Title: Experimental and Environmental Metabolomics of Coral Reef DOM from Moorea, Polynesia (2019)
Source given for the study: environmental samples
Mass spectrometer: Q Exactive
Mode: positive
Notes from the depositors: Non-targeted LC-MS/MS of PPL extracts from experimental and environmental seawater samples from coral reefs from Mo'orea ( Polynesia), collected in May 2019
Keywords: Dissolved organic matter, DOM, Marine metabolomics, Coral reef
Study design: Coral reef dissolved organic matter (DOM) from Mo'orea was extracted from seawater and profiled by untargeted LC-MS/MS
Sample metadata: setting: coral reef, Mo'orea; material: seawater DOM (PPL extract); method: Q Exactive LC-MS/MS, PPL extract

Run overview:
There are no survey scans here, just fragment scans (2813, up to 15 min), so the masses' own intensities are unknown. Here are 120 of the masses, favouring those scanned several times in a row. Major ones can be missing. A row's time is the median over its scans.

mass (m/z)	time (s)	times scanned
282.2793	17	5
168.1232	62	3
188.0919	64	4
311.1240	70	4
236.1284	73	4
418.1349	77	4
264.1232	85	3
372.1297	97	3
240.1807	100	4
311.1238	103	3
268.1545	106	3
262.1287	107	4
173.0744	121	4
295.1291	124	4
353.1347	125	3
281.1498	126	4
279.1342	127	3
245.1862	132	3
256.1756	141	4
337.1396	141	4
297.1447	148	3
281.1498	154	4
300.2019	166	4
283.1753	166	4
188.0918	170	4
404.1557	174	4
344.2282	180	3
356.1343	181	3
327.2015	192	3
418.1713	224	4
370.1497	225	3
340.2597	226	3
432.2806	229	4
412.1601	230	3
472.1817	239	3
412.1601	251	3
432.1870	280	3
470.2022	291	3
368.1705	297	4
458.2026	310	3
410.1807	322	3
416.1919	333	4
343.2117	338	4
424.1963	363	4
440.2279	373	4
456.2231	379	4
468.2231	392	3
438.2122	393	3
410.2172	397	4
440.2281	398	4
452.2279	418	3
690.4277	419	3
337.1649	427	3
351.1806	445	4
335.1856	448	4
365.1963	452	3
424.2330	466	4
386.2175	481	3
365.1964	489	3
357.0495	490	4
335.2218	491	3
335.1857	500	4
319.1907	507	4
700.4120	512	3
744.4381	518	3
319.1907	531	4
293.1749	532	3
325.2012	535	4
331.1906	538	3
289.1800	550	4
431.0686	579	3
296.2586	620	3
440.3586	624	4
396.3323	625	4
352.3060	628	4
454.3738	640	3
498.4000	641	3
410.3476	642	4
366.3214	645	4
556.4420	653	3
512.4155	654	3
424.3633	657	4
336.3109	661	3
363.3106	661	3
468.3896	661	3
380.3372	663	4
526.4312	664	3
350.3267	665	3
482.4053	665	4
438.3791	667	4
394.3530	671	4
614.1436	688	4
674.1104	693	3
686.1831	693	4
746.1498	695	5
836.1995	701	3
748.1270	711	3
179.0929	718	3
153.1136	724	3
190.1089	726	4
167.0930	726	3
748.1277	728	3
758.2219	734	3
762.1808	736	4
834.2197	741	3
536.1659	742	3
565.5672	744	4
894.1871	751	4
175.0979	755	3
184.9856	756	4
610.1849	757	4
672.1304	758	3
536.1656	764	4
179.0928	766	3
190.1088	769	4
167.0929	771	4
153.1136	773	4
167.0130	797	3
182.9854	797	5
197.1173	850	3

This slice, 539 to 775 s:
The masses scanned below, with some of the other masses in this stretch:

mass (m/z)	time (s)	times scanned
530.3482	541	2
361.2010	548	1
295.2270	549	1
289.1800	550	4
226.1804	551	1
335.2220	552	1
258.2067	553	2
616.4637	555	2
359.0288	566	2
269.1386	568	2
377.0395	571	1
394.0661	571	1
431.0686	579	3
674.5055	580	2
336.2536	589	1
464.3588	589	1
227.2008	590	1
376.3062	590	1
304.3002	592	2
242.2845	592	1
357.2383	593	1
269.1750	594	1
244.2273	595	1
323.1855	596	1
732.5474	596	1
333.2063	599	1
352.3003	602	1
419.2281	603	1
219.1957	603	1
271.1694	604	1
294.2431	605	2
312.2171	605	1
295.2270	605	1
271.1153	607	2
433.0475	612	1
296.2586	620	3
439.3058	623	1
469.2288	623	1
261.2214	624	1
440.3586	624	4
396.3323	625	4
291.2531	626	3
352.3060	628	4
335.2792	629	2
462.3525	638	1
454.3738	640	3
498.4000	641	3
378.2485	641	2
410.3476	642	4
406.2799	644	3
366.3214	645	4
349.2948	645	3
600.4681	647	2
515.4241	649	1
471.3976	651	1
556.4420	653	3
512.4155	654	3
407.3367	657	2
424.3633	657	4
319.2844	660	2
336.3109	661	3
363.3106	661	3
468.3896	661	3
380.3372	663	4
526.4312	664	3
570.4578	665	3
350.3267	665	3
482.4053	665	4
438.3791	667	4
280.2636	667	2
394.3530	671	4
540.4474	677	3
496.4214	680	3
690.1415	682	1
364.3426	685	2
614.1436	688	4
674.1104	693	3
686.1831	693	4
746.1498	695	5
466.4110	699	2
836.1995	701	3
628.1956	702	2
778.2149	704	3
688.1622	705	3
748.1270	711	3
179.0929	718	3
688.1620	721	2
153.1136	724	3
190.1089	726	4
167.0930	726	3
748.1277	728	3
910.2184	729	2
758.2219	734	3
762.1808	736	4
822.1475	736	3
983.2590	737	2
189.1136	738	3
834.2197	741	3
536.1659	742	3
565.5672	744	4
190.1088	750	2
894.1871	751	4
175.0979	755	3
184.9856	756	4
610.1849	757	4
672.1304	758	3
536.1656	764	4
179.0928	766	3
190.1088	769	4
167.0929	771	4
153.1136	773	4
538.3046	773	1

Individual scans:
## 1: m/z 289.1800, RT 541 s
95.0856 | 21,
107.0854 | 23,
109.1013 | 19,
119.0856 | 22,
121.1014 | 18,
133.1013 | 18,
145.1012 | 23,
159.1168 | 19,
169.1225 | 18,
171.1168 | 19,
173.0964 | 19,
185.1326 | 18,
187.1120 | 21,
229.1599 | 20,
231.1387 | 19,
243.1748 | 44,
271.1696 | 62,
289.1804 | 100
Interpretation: Ion formula C18H25O3+; adduct and structure open. Estimated probability 0.99.
Annotated peaks:
95.0856 C7H11+
107.0854 C8H11+
109.1013 C8H13+
119.0856 C9H11+
121.1014 C9H13+
133.1013 C10H13+
145.1012 C11H13+
159.1168 C12H15+
169.1225 C10H17O2+
171.1168 C13H15+
173.0964 C12H13O+
185.1326 C14H17+
187.1120 C13H15O+
229.1599 C16H21O+ loss of C2H4O2
231.1387 C15H19O2+ loss of C3H6O
243.1748 C17H23O+ loss of CH2O2
271.1696 C18H23O2+ loss of H2O
289.1804 C18H25O3+ precursor

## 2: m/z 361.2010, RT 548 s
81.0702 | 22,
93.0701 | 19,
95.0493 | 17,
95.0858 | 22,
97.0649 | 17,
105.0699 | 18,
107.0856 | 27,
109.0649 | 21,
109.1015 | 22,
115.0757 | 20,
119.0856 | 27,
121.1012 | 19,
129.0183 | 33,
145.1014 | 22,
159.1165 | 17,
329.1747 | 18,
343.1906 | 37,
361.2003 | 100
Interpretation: Ion formula C21H29O5+; adduct and structure open. Estimated probability 1.00.
Annotated peaks:
81.0702 C6H9+
93.0701 C7H9+
95.0493 C6H7O+
95.0858 C7H11+
97.0649 C6H9O+
105.0699 C8H9+
107.0856 C8H11+
109.0649 C7H9O+
109.1015 C8H13+
115.0757 C6H11O2+
119.0856 C9H11+
121.1012 C9H13+
129.0183 C5H5O4+
145.1014 C11H13+
159.1165 C12H15+
329.1747 C20H25O4+ loss of CH4O
343.1906 C21H27O4+ loss of H2O
361.2003 C21H29O5+ precursor

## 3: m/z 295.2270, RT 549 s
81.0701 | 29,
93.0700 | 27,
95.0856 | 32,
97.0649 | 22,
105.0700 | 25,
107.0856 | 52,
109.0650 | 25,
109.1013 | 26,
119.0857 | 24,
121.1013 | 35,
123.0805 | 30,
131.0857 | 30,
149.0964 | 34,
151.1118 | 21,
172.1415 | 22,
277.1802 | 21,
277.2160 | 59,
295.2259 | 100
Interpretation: Ion formula C18H31O3+; adduct and structure open. Estimated probability 1.00.
Annotated peaks:
81.0701 C6H9+
93.0700 C7H9+
95.0856 C7H11+
97.0649 C6H9O+
105.0700 C8H9+
107.0856 C8H11+
109.0650 C7H9O+
109.1013 C8H13+
119.0857 C9H11+
121.1013 C9H13+
123.0805 C8H11O+
131.0857 C10H11+
149.0964 C10H13O+
151.1118 C10H15O+
277.2160 C18H29O2+ loss of H2O
295.2259 C18H31O3+ precursor

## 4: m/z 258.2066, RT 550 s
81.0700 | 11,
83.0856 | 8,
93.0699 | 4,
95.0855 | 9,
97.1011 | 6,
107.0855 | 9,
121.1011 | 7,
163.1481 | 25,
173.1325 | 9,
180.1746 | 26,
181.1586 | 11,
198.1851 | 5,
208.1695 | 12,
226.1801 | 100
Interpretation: Ion formula C14H28NO3+; adduct and structure open. Estimated probability 1.00. Class: Fatty Acyls.
Annotated peaks:
81.0700 C6H9+
83.0856 C6H11+
93.0699 C7H9+
95.0855 C7H11+
97.1011 C7H13+
107.0855 C8H11+
121.1011 C9H13+
163.1481 C12H19+
173.1325 C13H17+
180.1746 C12H22N+ loss of C2H6O3
181.1586 C12H21O+ loss of C2H7NO2
198.1851 C12H24NO+ loss of C2H4O2
208.1695 C13H22NO+
226.1801 C13H24NO2+ loss of CH4O

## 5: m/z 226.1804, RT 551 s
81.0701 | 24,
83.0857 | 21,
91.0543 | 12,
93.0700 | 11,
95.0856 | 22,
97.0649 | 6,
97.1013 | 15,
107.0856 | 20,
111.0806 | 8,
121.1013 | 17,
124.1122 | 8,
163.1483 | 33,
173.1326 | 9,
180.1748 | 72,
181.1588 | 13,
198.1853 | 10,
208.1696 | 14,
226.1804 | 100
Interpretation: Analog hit: Brassylic acid | O=C(O)CCCCCCCCCCCC(=O)O | [M+H-H2O]+ | delta -0.9840 | +HN -O. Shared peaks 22, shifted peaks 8. That gives C13H24NO2+. Reads as O replaced by NH (such as acid to amide). The scaffold is a hypothesis.
Annotated peaks:
81.0701 C6H9+
83.0857 C6H11+
91.0543 C7H7+
93.0700 C7H9+
95.0856 C7H11+
97.0649 C6H9O+
97.1013 C7H13+
107.0856 C8H11+
111.0806 C7H11O+
121.1013 C9H13+
124.1122 C8H14N+
163.1483 C12H19+ loss of CH5NO2
173.1326 C13H17+ loss of 2 H2O + NH3
180.1748 C12H22N+ loss of CH2O2
181.1588 C12H21O+ loss of CH3NO
208.1696 C13H22NO+ loss of H2O
226.1804 C13H24NO2+ precursor

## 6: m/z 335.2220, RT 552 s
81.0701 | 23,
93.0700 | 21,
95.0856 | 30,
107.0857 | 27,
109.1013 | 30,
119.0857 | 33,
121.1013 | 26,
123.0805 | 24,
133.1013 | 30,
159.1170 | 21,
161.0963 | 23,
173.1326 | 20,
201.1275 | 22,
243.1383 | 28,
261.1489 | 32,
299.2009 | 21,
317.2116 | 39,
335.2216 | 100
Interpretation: Ion formula C20H31O4+; adduct and structure open. Estimated probability 1.00.
Annotated peaks:
81.0701 C6H9+
93.0700 C7H9+
95.0856 C7H11+
107.0857 C8H11+
109.1013 C8H13+
119.0857 C9H11+
121.1013 C9H13+
123.0805 C8H11O+
133.1013 C10H13+
159.1170 C12H15+
161.0963 C11H13O+
173.1326 C13H17+
201.1275 C14H17O+
261.1489 C16H21O3+ loss of C4H10O
299.2009 C20H27O2+ loss of 2 H2O
317.2116 C20H29O3+ loss of H2O
335.2216 C20H31O4+ precursor

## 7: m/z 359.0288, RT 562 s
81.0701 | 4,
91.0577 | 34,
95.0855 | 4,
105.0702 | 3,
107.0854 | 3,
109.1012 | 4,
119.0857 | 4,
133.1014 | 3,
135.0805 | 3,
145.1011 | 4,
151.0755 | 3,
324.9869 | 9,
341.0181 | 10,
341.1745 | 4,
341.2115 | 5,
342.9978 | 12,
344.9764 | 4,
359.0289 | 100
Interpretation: Neutral losses: H2O to 341.0181. Tentative formulas, best first: C14H16ClN2O3S2+ 0.50. The first would be C14H15ClN2O3S2 as [M+H]+. If C14H16ClN2O3S2+: fragment formulas: 342.9978 C13H12ClN2O3S2+, 341.0181 C14H14ClN2O2S2+, 324.9869 C13H10ClN2O2S2+, 151.0755 C9H11O2+, 145.1011 C11H13+, 135.0805 C9H11O+, 133.1014 C10H13+, 119.0857 C9H11+, 109.1012 C8H13+, 107.0854 C8H11+, 105.0702 C8H9+, 95.0855 C7H11+, 91.0577 C4H11S+, 81.0701 C6H9+.

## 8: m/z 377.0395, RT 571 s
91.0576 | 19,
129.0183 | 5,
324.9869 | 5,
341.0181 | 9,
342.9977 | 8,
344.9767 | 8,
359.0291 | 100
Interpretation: Neutral losses: H2O to 359.0291. Tentative formulas, best first: C11H13N4O9S+ 0.23.

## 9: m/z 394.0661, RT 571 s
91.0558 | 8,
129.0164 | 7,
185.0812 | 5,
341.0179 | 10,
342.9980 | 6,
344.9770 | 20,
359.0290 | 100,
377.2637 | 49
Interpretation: Reads as siloxane background ion. Estimated probability 0.95.

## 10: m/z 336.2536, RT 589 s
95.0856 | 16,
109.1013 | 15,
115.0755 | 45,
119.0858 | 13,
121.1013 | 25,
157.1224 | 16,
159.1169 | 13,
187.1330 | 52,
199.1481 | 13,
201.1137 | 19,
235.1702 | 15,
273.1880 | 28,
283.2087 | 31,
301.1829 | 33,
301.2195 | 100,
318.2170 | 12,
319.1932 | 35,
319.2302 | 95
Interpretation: Ion formula probably C20H34NO3+. A better scan would help confirm this.

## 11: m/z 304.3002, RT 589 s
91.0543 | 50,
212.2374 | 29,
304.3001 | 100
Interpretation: [M]+ of C21H38N: Benzododecinium, CCCCCCCCCCCC[N+](C)(C)Cc1ccccc1, or an isomer much like it. Estimated probability 0.97.
Annotated peaks:
91.0543 C7H7+
212.2374 C14H30N+ loss of C7H8
304.3001 C21H38N+ precursor

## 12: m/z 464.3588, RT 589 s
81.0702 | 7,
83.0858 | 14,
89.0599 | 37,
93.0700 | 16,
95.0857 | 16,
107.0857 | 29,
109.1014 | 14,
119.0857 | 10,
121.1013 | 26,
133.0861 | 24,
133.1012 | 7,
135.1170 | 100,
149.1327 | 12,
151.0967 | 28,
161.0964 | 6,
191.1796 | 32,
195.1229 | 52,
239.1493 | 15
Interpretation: Likely formula C24H46O7 ([M+NH4]+, ion C24H50NO7+). Estimated probability 0.86.
Annotated peaks:
81.0702 C6H9+
83.0858 C6H11+
93.0700 C7H9+
95.0857 C7H11+
107.0857 C8H11+
109.1014 C8H13+
119.0857 C9H11+
121.1013 C9H13+
133.1012 C10H13+
135.1170 C10H15+
149.1327 C11H17+
151.0967 C6H15O4+
161.0964 C11H13O+
191.1796 C14H23+
195.1229 C8H19O5+
239.1493 C10H23O6+

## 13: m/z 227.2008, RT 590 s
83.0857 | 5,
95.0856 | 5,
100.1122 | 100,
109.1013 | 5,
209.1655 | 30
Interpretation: Ion formula C14H27O2+; adduct and structure open. A better scan would help confirm this. Much of the strong signal is not assigned to this ion.

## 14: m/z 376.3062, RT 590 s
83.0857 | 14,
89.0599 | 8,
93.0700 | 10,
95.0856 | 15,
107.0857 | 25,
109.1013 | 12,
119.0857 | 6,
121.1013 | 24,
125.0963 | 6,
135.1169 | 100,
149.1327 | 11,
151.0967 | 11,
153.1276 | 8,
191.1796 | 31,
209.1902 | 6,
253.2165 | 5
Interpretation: Likely formula C20H38O5 ([M+NH4]+, ion C20H42NO5+). Estimated probability 0.88.
Annotated peaks:
83.0857 C6H11+
93.0700 C7H9+
95.0856 C7H11+
107.0857 C8H11+
109.1013 C8H13+
119.0857 C9H11+
121.1013 C9H13+
125.0963 C8H13O+
135.1169 C10H15+
149.1327 C11H17+
151.0967 C6H15O4+
153.1276 C10H17O+
191.1796 C14H23+

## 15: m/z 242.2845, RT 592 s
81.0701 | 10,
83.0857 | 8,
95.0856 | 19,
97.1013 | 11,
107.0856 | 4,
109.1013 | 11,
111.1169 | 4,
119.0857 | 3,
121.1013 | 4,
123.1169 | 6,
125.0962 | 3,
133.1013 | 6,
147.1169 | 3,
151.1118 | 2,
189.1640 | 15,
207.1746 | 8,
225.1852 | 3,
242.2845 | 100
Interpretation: Ion formula probably C16H36N+.

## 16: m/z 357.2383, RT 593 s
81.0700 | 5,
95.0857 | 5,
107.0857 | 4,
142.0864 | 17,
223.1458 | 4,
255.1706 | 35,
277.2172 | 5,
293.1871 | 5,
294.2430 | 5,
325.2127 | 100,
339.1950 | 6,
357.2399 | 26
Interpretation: Ion formula probably C18H33N2O5+. Estimated probability 0.85.
Annotated peaks:
81.0700 C6H9+
95.0857 C7H11+
107.0857 C8H11+
142.0864 C7H12NO2+
255.1706 C13H23N2O3+
293.1871 C16H25N2O3+
325.2127 C17H29N2O4+ loss of CH4O
357.2399 C18H33N2O5+ precursor

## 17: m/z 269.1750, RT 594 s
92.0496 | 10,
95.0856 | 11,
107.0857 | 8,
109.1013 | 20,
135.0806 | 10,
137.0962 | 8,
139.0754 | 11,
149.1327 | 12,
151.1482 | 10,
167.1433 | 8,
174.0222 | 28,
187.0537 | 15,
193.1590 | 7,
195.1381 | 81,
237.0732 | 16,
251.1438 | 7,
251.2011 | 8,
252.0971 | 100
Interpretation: Likely formula C15H24O4 ([M+H]+, ion C15H25O4+).

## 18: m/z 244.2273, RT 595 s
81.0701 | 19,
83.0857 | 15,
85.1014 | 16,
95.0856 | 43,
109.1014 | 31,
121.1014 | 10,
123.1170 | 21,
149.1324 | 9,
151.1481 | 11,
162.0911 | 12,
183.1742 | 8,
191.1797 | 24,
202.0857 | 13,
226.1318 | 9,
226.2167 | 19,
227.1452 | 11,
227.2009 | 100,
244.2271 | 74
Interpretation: A weak lead: NAE 12:0, C14H29NO2, [M+H]+. Estimated probability 0.54.
Annotated peaks:
81.0701 C6H9+
83.0857 C6H11+
85.1014 C6H13+
95.0856 C7H11+
109.1014 C8H13+
121.1014 C9H13+
123.1170 C9H15+
149.1324 C11H17+
151.1481 C11H19+
183.1742 C12H23O+ loss of C2H7NO
191.1797 C14H23+ loss of 2 H2O + NH3
226.2167 C14H28NO+ loss of H2O
227.2009 C14H27O2+ loss of NH3
244.2271 C14H30NO2+ precursor

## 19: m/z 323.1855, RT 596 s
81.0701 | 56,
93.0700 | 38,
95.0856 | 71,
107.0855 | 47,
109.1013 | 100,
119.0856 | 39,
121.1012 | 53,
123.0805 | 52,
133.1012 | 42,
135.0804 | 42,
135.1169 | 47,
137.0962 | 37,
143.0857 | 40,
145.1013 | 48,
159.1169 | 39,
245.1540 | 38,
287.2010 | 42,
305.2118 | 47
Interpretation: Ion formula C18H27O5+; adduct and structure open. A better scan would help confirm this. Estimated probability 0.92.
Annotated peaks:
81.0701 C6H9+
93.0700 C7H9+
95.0856 C7H11+
107.0855 C8H11+
109.1013 C8H13+
119.0856 C9H11+
121.1012 C9H13+
123.0805 C8H11O+
133.1012 C10H13+
135.0804 C9H11O+
135.1169 C10H15+
137.0962 C9H13O+
143.0857 C11H11+
145.1013 C11H13+
159.1169 C12H15+
245.1540 C16H21O2+ loss of C2H6O3

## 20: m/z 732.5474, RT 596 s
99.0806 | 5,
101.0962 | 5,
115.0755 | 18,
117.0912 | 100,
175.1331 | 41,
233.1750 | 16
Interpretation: Likely PPG (12), CC(O)COC(C)COC(C)COC(C)COC(C)COC(C)COC(C)COC(C)COC(C)COC(C)COC(C)COC(C)CO (C36H74O13, [M+NH4]+). Estimated probability 0.89.
Possible structures for C36H74O13 [M+NH4]+ (probability):
PPG (12), CC(O)COC(C)COC(C)COC(C)COC(C)COC(C)COC(C)COC(C)COC(C)COC(C)COC(C)COC(C)CO (0.89)
not listed (0.11)
Annotated peaks:
99.0806 C6H11O+
101.0962 C6H13O+
115.0755 C6H11O2+
117.0912 C6H13O2+
175.1331 C9H19O3+
233.1750 C12H25O4+

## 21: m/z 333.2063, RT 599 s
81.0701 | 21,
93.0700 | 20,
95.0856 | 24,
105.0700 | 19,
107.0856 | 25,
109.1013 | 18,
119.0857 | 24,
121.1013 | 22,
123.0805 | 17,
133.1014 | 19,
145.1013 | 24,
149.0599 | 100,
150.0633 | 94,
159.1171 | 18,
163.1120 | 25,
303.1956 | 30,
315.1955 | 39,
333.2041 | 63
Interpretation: Neutral losses: H2O to 315.1955, CH2O to 303.1956. By mass alone: 163.1120 C11H15O+, 159.1171 C12H15+, 145.1013 C11H13+, 133.1014 C10H13+, 123.0805 C8H11O+, 121.1013 C9H13+, 119.0857 C9H11+, 109.1013 C8H13+, 107.0856 C8H11+, 105.0700 C8H9+, 95.0856 C7H11+, 93.0700 C7H9+, 81.0701 C6H9+.

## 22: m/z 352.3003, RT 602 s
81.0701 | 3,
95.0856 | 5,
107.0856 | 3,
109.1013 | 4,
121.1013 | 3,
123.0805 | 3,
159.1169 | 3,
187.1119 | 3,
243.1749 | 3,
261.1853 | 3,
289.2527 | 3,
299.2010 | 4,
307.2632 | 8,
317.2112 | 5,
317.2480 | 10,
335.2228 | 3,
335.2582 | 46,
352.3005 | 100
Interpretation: By mass alone: 159.1169 C12H15+, 123.0805 C8H11O+, 121.1013 C9H13+, 109.1013 C8H13+, 107.0856 C8H11+, 95.0856 C7H11+, 81.0701 C6H9+.

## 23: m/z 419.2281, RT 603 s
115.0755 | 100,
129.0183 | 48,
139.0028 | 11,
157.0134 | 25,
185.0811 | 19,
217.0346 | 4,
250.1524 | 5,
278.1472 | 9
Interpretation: Tentatively CCCCOC(=O)COC(=O)CC(O)(CC(=O)OCCCC)C(=O)OCCCC or a related isomer (C20H34O9, [M+H]+). Estimated probability 0.51.
Annotated peaks:
115.0755 C6H11O2+
129.0183 C5H5O4+
157.0134 C6H5O5+
185.0811 C9H13O4+
217.0346 C8H9O7+

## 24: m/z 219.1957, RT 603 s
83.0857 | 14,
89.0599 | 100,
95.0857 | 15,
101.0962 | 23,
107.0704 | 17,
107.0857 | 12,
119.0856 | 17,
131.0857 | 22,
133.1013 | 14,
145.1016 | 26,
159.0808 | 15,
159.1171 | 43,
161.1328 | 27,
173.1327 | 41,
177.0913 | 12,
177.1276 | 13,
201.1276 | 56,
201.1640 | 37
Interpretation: Ion formula C12H27O3+; adduct and structure open. A better scan would help confirm this.

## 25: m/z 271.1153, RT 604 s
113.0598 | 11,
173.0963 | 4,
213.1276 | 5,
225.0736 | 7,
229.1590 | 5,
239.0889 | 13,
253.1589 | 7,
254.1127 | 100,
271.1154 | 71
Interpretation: Neutral losses: CH4O to 239.0889. By mass alone: 113.0598 C6H9O2+. Tentative formulas, best first: C17H19OS+ 0.46.

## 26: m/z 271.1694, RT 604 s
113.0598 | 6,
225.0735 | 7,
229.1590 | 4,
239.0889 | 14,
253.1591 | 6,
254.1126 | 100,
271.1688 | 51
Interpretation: Ion formula C18H23O2+; adduct and structure open.

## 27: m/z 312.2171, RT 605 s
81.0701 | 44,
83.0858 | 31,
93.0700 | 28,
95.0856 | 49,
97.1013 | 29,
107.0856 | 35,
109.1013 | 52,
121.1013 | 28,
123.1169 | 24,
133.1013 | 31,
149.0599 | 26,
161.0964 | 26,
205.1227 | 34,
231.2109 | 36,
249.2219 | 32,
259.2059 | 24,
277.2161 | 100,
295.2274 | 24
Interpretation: Likely formula C17H26O4 ([M+NH4]+, ion C17H30NO4+). Estimated probability 0.93.
Annotated peaks:
81.0701 C6H9+
83.0858 C6H11+
93.0700 C7H9+
95.0856 C7H11+
97.1013 C7H13+
107.0856 C8H11+
109.1013 C8H13+
121.1013 C9H13+
123.1169 C9H15+
133.1013 C10H13+
149.0599 C9H9O2+
161.0964 C11H13O+

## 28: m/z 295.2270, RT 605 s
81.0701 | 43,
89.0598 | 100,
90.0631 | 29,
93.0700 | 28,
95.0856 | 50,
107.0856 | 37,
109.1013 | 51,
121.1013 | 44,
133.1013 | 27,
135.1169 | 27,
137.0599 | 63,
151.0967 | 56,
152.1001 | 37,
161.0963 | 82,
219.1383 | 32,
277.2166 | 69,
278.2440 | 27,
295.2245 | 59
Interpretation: Neutral losses: H2O to 277.2166. By mass alone: 135.1169 C10H15+, 133.1013 C10H13+, 121.1013 C9H13+, 109.1013 C8H13+, 107.0856 C8H11+, 95.0856 C7H11+, 93.0700 C7H9+, 89.0598 C4H9O2+, 81.0701 C6H9+. Commonly read as 89.0598 (polyethylene glycol unit), though other structures fit. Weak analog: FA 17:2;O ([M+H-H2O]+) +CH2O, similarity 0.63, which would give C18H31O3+.

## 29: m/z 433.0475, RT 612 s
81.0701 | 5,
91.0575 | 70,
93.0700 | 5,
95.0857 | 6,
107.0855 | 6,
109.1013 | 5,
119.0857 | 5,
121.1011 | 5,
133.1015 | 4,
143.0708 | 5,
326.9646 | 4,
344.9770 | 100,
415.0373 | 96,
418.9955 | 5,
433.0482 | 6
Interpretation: Neutral losses: H2O to 415.0373. By mass alone: 107.0855 C8H11+, 95.0857 C7H11+, 93.0700 C7H9+.

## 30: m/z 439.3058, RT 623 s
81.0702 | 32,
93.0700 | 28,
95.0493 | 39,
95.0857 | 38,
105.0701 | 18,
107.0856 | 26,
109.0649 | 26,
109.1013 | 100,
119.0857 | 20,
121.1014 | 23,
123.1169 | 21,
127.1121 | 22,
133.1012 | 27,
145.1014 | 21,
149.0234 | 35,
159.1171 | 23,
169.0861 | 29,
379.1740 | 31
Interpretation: Likely formula C25H42O6 ([M+H]+, ion C25H43O6+). Estimated probability 0.89.
Annotated peaks:
81.0702 C6H9+
93.0700 C7H9+
95.0493 C6H7O+
95.0857 C7H11+
105.0701 C8H9+
107.0856 C8H11+
109.0649 C7H9O+
109.1013 C8H13+
119.0857 C9H11+
121.1014 C9H13+
123.1169 C9H15+
127.1121 C8H15O+
133.1012 C10H13+
145.1014 C11H13+
149.0234 C8H5O3+
159.1171 C12H15+
169.0861 C9H13O3+

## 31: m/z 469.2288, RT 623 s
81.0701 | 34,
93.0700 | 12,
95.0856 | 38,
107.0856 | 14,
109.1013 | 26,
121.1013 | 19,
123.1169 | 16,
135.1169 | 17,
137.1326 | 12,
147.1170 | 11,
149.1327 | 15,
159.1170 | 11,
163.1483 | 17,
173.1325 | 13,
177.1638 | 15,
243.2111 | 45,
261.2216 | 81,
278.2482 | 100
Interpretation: By mass alone: 173.1325 C13H17+, 163.1483 C12H19+, 159.1170 C12H15+, 149.1327 C11H17+, 147.1170 C11H15+, 137.1326 C10H17+, 135.1169 C10H15+, 123.1169 C9H15+, 121.1013 C9H13+, 109.1013 C8H13+, 107.0856 C8H11+, 95.0856 C7H11+, 93.0700 C7H9+, 81.0701 C6H9+.

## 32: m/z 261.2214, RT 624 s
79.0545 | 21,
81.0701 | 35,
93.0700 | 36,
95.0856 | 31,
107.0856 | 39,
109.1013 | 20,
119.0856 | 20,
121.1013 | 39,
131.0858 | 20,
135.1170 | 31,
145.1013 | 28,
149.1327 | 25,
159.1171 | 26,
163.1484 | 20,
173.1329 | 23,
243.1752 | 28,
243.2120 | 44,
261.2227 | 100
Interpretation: Ion formula C18H29O+; adduct and structure open. Estimated probability 1.00.
Annotated peaks:
79.0545 C6H7+
81.0701 C6H9+
93.0700 C7H9+
95.0856 C7H11+
107.0856 C8H11+
109.1013 C8H13+
119.0856 C9H11+
121.1013 C9H13+
131.0858 C10H11+
135.1170 C10H15+
145.1013 C11H13+
149.1327 C11H17+
159.1171 C12H15+
163.1484 C12H19+ loss of C6H10O
173.1329 C13H17+ loss of C5H12O
261.2227 C18H29O+ precursor

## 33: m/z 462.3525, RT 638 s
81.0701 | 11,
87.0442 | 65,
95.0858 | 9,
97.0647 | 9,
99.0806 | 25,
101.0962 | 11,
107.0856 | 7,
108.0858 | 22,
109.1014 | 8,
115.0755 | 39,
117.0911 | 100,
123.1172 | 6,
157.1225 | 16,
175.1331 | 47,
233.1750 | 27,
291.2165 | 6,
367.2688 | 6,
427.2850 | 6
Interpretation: By mass alone: 157.1225 C9H17O2+, 123.1172 C9H15+, 117.0911 C6H13O2+, 115.0755 C6H11O2+, 109.1014 C8H13+, 107.0856 C8H11+, 101.0962 C6H13O+, 99.0806 C6H11O+, 97.0647 C6H9O+, 95.0858 C7H11+, 87.0442 C4H7O2+, 81.0701 C6H9+.

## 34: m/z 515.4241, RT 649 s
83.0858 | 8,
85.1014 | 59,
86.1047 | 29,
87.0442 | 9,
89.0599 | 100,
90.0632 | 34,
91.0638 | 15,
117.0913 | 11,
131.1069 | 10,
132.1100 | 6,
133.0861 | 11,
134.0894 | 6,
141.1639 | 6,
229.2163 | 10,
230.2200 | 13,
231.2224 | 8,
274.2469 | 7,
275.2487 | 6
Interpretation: By mass alone: 141.1639 C10H21+, 133.0861 C6H13O3+, 131.1069 C7H15O2+, 117.0913 C6H13O2+, 89.0599 C4H9O2+, 87.0442 C4H7O2+, 85.1014 C6H13+, 83.0858 C6H11+. Commonly read as 89.0599 (polyethylene glycol unit), though other structures fit.

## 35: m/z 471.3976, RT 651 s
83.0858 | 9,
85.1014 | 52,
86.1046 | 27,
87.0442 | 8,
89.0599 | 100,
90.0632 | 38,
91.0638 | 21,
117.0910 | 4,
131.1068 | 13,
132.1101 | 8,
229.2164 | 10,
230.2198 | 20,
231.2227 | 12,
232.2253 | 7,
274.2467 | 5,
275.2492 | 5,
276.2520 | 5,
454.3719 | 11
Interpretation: Neutral losses: NH3 to 454.3719. By mass alone: 131.1068 C7H15O2+, 89.0599 C4H9O2+, 87.0442 C4H7O2+, 85.1014 C6H13+, 83.0858 C6H11+. Commonly read as 89.0599 (polyethylene glycol unit), though other structures fit.

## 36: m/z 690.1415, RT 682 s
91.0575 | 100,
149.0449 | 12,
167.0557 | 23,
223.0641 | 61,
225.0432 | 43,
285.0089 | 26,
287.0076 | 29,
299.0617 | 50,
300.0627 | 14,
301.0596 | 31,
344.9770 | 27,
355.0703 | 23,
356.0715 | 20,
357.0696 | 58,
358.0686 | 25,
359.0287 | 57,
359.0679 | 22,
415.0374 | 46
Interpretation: Reads as siloxane background ion. Estimated probability 0.95.

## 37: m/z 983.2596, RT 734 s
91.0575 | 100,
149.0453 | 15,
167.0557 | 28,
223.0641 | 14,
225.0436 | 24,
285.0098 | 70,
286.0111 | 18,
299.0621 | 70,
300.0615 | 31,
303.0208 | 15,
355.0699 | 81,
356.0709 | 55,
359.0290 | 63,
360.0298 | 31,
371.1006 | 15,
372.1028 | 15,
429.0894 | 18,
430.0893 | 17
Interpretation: Reads as siloxane background ion. Estimated probability 0.95.

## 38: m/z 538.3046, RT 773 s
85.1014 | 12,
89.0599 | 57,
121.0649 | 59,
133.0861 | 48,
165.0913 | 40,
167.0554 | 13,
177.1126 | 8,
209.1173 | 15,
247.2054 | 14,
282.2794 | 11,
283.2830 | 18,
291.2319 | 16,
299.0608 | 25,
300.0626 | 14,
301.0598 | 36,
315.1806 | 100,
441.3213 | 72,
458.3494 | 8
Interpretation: Tentatively CCCCCCCCCc1ccc(OCCOCCOCCOCCOCCOS(=O)(=O)O)cc1 or a related isomer (C25H44O9S, [M+NH4]+). Estimated probability 0.51.
Possible structures for C25H44O9S [M+NH4]+ (probability):
CCCCCCCCCc1ccc(OCCOCCOCCOCCOCCOS(=O)(=O)O)cc1 (0.29)
CCCCCCC(C)(C)c1ccc(OCCOCCOCCOCCOCCOS(=O)(=O)O)cc1 (in silico) (0.09)
not listed (0.62)
Annotated peaks:
85.1014 C6H13+
89.0599 C4H9O2+
121.0649 C8H9O+
133.0861 C6H13O3+
165.0913 C10H13O2+
167.0554 C5H11O6+
177.1126 C8H17O4+
209.1173 C12H17O3+
247.2054 C17H27O+
282.2794 C18H36NO+
291.2319 C19H31O2+
301.0598 C9H17O9S+
315.1806 C16H27O6+
441.3213 C25H45O6+ loss of H3NO3S
458.3494 C25H48NO6+ loss of SO3

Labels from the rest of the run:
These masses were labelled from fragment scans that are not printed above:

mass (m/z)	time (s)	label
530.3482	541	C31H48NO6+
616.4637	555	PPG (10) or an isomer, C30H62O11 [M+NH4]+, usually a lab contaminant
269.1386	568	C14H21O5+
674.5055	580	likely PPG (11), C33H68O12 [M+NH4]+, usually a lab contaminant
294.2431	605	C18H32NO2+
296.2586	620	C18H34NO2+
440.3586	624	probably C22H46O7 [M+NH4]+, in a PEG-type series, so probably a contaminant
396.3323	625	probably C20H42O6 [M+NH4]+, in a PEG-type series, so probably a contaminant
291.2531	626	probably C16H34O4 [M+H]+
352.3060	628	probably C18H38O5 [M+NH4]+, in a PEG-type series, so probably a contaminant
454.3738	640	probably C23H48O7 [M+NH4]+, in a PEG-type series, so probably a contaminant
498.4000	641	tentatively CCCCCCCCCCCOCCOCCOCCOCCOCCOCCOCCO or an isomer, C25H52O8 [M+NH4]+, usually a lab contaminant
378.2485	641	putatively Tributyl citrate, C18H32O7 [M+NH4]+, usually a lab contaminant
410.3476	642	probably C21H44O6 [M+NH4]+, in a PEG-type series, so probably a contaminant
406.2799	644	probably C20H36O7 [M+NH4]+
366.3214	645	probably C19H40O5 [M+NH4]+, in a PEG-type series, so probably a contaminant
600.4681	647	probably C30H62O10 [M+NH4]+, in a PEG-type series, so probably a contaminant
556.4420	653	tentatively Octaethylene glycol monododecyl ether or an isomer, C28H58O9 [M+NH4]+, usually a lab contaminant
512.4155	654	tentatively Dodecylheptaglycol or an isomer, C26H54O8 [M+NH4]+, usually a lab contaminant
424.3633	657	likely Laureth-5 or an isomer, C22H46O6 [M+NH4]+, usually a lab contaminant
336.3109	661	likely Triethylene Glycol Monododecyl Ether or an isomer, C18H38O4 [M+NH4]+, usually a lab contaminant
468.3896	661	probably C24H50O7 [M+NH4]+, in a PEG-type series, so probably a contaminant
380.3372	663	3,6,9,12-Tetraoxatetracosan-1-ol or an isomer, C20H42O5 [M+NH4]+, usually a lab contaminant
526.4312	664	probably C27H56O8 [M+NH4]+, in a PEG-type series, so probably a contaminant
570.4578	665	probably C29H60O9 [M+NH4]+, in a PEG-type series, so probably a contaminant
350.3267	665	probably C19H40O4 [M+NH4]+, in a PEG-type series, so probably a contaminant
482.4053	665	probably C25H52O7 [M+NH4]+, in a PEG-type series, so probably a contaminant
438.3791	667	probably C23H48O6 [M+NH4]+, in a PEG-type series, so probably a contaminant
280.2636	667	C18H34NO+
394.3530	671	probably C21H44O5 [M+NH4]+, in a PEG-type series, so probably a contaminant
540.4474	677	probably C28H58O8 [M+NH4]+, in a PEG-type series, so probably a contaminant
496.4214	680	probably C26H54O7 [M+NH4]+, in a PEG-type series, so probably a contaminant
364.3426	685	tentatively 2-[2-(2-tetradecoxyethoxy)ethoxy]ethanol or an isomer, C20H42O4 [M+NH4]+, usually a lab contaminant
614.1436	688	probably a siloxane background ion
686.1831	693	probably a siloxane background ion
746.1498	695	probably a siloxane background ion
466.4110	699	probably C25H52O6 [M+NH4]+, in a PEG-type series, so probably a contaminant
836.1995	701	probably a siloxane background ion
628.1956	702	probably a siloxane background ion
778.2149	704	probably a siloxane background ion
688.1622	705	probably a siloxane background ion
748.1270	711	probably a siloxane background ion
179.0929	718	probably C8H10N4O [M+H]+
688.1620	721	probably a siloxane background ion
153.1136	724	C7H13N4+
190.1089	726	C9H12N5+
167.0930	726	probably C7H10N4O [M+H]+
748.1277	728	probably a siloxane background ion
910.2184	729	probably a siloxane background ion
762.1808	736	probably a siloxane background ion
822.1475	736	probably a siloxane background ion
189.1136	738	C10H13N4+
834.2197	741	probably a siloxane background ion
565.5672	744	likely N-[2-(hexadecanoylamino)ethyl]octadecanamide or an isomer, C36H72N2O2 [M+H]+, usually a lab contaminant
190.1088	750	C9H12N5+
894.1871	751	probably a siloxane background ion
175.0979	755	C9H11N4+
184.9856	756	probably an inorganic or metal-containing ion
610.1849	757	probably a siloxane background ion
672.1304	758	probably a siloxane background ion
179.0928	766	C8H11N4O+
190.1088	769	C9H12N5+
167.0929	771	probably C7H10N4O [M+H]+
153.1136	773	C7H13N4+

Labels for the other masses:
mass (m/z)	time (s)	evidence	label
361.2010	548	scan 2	C21H29O5+
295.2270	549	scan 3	C18H31O3+
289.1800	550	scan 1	C18H25O3+
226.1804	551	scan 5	C13H24NO2+
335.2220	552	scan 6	C20H31O4+
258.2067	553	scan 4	C14H28NO3+
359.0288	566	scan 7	no label
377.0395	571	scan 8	no label
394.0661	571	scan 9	probably a siloxane background ion
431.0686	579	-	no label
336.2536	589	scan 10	tentatively C20H34NO3+
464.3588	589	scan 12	probably C24H46O7 [M+NH4]+
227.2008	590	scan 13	probably C14H27O2+ (the spectrum may be mixed)
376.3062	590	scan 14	probably C20H38O5 [M+NH4]+
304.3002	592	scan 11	Benzododecinium or an isomer, C21H38N [M]+, usually a lab contaminant
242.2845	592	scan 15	tentatively C16H36N+
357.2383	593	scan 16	tentatively C18H33N2O5+
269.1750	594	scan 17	probably C15H24O4 [M+H]+
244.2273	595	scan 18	tentatively NAE 12:0, C14H29NO2 [M+H]+
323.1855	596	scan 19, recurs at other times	probably C18H27O5+ (perhaps background, or a peak's tail)
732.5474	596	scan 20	likely PPG (12), C36H74O13 [M+NH4]+, usually a lab contaminant
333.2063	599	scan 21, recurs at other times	no label (perhaps background, or a peak's tail)
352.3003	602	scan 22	no label
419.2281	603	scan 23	tentatively CCCCOC(=O)COC(=O)CC(O)(CC(=O)OCCCC)C(=O)OCCCC or an isomer, C20H34O9 [M+H]+, usually a lab contaminant
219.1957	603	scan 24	probably C12H27O3+
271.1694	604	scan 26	probably C18H23O2+
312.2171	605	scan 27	probably C17H26O4 [M+NH4]+
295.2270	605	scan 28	no label
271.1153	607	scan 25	no label
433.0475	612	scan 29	no label
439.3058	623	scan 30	probably C25H42O6 [M+H]+
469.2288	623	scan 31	no label
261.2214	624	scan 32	C18H29O+
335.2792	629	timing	probably [M+H]+ of the molecule that gives 352.3060 (C18H38O5), in a PEG-type series, so probably a contaminant
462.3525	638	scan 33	no label
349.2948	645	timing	probably [M+H]+ of the molecule that gives 366.3214 (C19H40O5), in a PEG-type series, so probably a contaminant
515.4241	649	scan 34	no label
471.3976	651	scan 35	no label
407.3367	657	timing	probably [M+H]+ of the molecule that gives 424.3633 (likely Laureth-5 or an isomer), usually a lab contaminant
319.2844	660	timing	probably [M+H]+ of the molecule that gives 336.3109 (likely Triethylene Glycol Monododecyl Ether or an isomer), usually a lab contaminant
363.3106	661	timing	probably [M+H]+ of the molecule that gives 380.3372 (3,6,9,12-Tetraoxatetracosan-1-ol or an isomer), usually a lab contaminant
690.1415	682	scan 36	probably a siloxane background ion
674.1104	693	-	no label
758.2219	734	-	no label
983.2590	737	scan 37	probably a siloxane background ion
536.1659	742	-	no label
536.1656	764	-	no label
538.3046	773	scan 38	tentatively CCCCCCCCCc1ccc(OCCOCCOCCOCCOCCOS(=O)(=O)O)cc1 or an isomer, C25H44O9S [M+NH4]+, usually a lab contaminant

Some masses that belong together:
- At 628 s, 2 masses probably come from one molecule, C18H38O5, in a PEG-type series, so probably a contaminant: 352.3060 [M+NH4]+ and 335.2792 [M+H]+.
- At 645 s, 2 masses probably come from one molecule, C19H40O5, in a PEG-type series, so probably a contaminant: 366.3214 [M+NH4]+ and 349.2948 [M+H]+.
- At 657 s, 2 masses probably come from one molecule, likely Laureth-5 or an isomer (C22H46O6), usually a lab contaminant: 424.3633 [M+NH4]+ and 407.3367 [M+H]+.
- At 661 s, 2 masses probably come from one molecule, likely Triethylene Glycol Monododecyl Ether or an isomer (C18H38O4), usually a lab contaminant: 336.3109 [M+NH4]+ and 319.2844 [M+H]+.
- At 663 s, 2 masses probably come from one molecule, 3,6,9,12-Tetraoxatetracosan-1-ol or an isomer (C20H42O5), usually a lab contaminant: 380.3372 [M+NH4]+ and 363.3106 [M+H]+.